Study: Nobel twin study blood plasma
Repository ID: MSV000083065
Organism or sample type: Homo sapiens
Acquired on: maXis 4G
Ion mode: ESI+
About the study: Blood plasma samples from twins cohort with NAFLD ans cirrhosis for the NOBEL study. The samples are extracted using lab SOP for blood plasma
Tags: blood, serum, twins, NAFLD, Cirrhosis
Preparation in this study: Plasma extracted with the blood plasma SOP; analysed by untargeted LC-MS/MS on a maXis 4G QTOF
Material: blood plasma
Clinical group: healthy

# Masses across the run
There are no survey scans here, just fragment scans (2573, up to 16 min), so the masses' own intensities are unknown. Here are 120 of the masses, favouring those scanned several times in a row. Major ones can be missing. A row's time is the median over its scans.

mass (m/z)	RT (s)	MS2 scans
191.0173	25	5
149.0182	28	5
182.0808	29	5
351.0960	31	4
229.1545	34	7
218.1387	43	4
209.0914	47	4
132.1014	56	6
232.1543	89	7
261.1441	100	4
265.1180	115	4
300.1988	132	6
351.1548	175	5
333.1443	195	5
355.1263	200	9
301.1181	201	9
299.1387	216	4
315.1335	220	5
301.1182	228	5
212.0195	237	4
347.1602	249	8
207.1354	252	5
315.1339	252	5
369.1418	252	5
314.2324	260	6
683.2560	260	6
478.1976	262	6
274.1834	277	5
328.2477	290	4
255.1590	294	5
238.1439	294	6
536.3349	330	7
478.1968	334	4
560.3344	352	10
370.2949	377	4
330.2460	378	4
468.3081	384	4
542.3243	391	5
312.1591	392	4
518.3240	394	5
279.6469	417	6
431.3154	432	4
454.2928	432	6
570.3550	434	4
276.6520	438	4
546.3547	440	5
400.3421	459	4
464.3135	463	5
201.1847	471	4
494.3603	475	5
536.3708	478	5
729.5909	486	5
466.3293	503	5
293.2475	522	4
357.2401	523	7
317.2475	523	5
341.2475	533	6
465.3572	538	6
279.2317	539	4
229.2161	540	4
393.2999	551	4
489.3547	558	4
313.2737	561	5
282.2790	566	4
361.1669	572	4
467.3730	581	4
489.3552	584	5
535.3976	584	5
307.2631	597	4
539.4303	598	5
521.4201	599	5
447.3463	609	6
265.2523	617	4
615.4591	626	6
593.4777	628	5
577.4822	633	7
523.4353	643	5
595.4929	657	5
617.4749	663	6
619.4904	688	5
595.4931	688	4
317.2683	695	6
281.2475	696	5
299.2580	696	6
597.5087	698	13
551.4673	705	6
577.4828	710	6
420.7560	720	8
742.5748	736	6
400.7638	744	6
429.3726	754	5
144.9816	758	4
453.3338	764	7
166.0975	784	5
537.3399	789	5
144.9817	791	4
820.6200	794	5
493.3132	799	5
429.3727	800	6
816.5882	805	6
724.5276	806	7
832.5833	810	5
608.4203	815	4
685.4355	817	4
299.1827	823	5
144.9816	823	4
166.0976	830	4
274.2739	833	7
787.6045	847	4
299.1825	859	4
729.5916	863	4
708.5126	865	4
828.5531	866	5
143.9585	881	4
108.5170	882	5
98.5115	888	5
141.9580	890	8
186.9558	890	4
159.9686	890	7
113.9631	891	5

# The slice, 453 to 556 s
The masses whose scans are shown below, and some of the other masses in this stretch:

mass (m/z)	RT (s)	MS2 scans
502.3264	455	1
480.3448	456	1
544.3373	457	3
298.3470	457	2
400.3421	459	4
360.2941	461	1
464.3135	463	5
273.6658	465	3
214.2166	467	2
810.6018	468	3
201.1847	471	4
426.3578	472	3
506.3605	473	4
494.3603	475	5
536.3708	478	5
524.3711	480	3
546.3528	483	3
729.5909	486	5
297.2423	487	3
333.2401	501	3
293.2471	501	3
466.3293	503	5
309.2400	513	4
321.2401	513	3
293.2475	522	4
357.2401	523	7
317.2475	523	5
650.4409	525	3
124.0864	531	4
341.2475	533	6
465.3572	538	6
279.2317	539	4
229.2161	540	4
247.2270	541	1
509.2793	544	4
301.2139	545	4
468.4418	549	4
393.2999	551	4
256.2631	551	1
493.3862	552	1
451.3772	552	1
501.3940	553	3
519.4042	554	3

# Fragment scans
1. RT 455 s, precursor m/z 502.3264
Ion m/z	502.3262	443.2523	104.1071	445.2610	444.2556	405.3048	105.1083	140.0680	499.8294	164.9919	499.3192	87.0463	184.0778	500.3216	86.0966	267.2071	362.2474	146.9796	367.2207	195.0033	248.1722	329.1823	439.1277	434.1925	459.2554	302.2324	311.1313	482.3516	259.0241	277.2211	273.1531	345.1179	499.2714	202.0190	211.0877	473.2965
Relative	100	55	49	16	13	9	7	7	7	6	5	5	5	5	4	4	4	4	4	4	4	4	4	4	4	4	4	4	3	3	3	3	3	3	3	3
Likely the lipid LPC O-16:1 (C24H50NO6P, [M+Na]+).
Peak assignments: 502.3262 = precursor; 473.2965 = C23H47NaO6P+ (CH3N lost); 443.2523 = C21H41NaO6P+ (C3H9N lost); 329.1823 = C15H31NaO4P+; 164.9919 = C2H7NaO5P+; 140.0680 = C5H11NNaO2+; 104.1071 = C5H14NO+; 86.0966 = C5H12N+

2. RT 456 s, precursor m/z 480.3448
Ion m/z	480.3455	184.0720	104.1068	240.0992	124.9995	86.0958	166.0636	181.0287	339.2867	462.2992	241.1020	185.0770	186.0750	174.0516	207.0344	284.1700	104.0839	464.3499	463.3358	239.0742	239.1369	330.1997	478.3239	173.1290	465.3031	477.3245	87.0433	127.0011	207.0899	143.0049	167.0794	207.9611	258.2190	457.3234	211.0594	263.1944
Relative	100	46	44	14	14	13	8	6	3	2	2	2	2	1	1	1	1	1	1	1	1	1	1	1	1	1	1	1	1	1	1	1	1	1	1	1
Elutes with scan 1, and together they fit one molecule, C24H50NO6P, as [M+Na]+ there and [M+H]+ here. Level 3: C24H50NO6P | [M+H]+ | LPC O-16:1 or isomer.
Peak assignments: 480.3455 = precursor; 339.2867 = C21H39O3+; 240.0992 = C8H19NO5P+; 184.0720 = C5H15NO4P+; 124.9995 = C2H6O4P+; 104.1068 = C5H14NO+; 86.0958 = C5H12N+

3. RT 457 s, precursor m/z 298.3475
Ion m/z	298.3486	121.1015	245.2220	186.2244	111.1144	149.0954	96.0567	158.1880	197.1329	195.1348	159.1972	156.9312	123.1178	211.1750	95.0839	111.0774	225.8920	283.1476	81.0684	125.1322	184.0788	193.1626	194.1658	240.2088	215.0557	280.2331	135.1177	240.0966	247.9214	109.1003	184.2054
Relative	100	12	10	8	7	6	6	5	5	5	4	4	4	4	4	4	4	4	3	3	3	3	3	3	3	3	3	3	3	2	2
No confident formula. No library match.

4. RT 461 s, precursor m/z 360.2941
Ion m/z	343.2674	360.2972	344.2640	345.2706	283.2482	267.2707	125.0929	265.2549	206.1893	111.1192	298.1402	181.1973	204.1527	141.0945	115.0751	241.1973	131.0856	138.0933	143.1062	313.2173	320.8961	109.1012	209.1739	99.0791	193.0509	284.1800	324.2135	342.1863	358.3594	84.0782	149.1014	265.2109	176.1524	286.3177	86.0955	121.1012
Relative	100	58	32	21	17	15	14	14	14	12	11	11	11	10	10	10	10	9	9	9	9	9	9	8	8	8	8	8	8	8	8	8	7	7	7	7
Low-mass fragments fit 143.1062 C8H15O2+, 121.1012 C9H13+, 115.0751 C6H11O2+, 109.1012 C8H13+, 86.0955 C5H12N+. No confident formula. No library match.

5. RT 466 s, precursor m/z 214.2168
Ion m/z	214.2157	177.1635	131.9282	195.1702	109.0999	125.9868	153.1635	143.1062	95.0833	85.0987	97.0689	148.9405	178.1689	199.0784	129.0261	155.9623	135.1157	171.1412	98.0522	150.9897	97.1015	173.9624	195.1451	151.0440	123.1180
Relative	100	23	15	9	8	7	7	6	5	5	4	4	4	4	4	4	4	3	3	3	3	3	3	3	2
Low-mass fragments fit 153.1635 C11H21+. No confident formula. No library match.

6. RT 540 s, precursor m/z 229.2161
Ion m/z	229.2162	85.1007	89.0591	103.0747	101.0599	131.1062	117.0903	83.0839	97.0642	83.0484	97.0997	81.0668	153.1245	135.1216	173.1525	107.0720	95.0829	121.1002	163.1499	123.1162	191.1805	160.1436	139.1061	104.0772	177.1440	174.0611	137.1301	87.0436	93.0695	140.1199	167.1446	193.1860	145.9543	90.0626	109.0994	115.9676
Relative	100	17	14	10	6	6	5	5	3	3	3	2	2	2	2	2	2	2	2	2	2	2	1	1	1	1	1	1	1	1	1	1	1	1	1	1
C14H29O2+; most likely C14H28O2 as [M+H]+. No structure assigned. Likely class: Fatty Acyls.
Peak assignments: 229.2162 = precursor; 173.1525 = C10H21O2+ (C4H8 lost); 131.1062 = C7H15O2+ (C7H14 lost); 123.1162 = C9H15+; 121.1002 = C9H13+; 117.0903 = C6H13O2+; 103.0747 = C5H11O2+; 101.0599 = C5H9O2+; 97.0642 = C6H9O+; 93.0695 = C7H9+; 87.0436 = C4H7O2+; 85.1007 = C6H13+; 83.0484 = C5H7O+

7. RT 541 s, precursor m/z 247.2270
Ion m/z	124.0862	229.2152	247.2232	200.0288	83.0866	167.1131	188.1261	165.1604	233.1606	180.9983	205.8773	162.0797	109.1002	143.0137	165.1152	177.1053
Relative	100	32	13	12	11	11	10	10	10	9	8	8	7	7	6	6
Tentative composition C14H31O3+. Another ion of the same compound would help confirm this. Much of the strong signal is not assigned to this ion.

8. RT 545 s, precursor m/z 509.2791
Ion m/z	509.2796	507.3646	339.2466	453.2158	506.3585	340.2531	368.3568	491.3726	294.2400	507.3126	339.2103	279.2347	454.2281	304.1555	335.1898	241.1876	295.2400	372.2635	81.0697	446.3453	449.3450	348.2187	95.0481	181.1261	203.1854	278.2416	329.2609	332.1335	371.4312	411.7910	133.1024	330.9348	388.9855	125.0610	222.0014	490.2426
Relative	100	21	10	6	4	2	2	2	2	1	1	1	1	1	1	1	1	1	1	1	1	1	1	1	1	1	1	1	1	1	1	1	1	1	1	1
Tentative composition C29H43NaO4P+. Another ion of the same compound would help confirm this.

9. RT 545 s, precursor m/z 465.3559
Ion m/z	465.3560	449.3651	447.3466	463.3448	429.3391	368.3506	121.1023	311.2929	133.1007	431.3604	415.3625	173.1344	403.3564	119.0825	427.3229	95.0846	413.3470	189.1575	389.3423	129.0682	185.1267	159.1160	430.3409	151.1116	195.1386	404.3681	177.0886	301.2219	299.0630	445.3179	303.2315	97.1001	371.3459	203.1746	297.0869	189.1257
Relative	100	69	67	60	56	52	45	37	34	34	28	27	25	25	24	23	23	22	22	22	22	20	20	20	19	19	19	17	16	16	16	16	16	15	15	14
Tentative composition C28H49O5+. A better scan would help confirm this.

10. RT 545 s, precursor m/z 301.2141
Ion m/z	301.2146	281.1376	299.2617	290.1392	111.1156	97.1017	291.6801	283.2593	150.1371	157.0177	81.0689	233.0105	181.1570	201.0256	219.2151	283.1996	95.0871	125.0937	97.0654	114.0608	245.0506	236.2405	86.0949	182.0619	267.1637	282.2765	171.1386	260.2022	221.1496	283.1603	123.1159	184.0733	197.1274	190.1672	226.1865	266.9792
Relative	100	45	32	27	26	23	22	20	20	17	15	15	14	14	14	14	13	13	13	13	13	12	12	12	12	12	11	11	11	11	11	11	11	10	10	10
Low-mass fragments fit 123.1159 C9H15+, 81.0689 C6H9+. No confident formula. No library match.

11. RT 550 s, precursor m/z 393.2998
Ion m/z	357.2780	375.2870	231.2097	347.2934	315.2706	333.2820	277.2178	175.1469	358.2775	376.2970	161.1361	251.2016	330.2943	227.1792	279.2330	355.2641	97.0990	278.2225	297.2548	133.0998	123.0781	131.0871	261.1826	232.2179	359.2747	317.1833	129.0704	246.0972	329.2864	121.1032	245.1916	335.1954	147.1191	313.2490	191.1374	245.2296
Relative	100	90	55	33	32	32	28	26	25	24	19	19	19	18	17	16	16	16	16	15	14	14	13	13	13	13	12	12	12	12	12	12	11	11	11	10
Composition C24H41O4+; not identified further.

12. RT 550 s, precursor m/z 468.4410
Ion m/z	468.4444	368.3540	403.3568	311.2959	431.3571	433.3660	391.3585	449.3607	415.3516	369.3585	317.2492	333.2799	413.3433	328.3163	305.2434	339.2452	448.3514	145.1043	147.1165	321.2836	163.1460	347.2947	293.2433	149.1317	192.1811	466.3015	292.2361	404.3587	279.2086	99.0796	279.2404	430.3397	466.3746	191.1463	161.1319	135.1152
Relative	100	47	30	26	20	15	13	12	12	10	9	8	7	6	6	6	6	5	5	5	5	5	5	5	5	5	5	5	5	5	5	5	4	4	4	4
Low-mass fragments fit 161.1319 C12H17+, 149.1317 C11H17+, 147.1165 C11H15+. No confident formula. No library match.

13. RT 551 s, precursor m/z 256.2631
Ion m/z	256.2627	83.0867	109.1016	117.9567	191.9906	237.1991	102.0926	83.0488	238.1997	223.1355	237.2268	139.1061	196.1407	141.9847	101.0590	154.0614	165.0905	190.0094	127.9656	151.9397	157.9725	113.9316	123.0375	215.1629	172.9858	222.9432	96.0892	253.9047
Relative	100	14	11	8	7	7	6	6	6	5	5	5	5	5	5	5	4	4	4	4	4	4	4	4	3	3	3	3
Tentative composition C16H34NO+.

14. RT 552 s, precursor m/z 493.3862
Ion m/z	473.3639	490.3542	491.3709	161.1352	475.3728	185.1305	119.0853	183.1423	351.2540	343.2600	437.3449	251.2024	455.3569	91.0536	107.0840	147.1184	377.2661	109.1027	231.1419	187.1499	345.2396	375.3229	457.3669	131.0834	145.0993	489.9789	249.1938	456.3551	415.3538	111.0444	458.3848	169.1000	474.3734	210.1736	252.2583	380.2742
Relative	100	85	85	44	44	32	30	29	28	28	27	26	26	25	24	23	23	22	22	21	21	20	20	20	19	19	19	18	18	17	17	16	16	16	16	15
Tentative composition C30H53O5+. A better scan would help confirm this.

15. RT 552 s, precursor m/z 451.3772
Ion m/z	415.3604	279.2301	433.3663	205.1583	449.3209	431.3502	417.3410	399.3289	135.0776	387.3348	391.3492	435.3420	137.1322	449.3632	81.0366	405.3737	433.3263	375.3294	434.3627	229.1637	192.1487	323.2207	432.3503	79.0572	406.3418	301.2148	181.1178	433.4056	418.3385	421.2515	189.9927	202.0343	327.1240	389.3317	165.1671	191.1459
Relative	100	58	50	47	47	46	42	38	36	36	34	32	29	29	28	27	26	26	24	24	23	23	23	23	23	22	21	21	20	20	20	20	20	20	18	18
Tentative composition C28H51O4+. Much of the strong signal is not assigned to this ion.

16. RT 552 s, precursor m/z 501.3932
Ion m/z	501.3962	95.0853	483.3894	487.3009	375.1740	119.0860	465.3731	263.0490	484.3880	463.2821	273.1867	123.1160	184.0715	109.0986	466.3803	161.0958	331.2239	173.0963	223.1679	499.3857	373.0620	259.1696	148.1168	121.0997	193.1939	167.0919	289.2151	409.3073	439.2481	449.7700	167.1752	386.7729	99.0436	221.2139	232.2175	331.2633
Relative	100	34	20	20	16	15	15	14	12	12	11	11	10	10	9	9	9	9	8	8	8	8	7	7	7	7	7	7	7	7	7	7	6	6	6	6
Low-mass fragments fit 167.0919 C7H11N4O+, 123.1160 C9H15+, 99.0436 C5H7O2+, 95.0853 C7H11+. No confident formula. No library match.

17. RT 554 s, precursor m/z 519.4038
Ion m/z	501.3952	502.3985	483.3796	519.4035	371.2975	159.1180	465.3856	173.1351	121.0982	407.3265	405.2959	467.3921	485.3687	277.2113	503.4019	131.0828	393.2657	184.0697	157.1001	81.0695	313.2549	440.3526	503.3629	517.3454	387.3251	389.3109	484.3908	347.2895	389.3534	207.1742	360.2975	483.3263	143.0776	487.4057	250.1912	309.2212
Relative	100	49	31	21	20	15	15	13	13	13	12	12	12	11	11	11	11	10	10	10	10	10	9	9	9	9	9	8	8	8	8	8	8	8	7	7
Tentative composition C32H55O5+.

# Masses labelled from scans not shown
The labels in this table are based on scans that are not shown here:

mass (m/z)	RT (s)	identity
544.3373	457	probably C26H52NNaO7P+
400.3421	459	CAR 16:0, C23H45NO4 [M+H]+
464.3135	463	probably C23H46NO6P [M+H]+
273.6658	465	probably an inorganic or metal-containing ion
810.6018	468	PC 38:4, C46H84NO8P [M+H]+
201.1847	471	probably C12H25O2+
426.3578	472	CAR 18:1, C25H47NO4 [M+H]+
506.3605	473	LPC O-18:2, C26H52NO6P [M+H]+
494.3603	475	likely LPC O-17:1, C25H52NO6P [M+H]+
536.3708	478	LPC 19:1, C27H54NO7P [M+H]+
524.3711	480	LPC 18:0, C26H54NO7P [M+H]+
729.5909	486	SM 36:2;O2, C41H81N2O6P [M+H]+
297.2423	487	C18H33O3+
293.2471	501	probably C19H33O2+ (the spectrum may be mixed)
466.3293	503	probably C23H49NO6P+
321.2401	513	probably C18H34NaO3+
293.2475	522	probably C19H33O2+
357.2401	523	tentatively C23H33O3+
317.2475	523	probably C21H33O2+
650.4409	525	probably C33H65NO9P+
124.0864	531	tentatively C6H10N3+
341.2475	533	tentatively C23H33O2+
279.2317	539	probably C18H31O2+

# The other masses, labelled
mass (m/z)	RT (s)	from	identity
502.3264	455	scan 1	likely LPC O-16:1, C24H50NO6P [M+Na]+
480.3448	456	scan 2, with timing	probably [M+H]+ of the molecule that gives 502.3264 (likely LPC O-16:1)
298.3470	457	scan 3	unassigned
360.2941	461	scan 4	unassigned
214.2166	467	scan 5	unassigned
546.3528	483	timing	probably [M+Na]+ of the molecule that gives 524.3711 (LPC 18:0)
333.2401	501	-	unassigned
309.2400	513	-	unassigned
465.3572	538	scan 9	tentatively C28H49O5+
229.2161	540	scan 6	probably C14H28O2 [M+H]+
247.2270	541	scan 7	tentatively C14H31O3+ (the spectrum may be mixed)
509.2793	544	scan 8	tentatively C29H43NaO4P+
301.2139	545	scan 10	unassigned
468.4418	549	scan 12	unassigned
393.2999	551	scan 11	probably C24H41O4+
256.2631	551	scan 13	tentatively C16H34NO+
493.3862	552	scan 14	tentatively C30H53O5+
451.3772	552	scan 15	tentatively C28H51O4+ (the spectrum may be mixed)
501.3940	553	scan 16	unassigned
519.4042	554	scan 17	tentatively C32H55O5+

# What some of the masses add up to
- At 455 s, 2 masses probably come from one molecule, likely LPC O-16:1 (C24H50NO6P): 502.3264 [M+Na]+ and 480.3448 [M+H]+.
- At 480 s, 2 masses probably come from one molecule, LPC 18:0 (C26H54NO7P): 524.3711 [M+H]+ and 546.3528 [M+Na]+.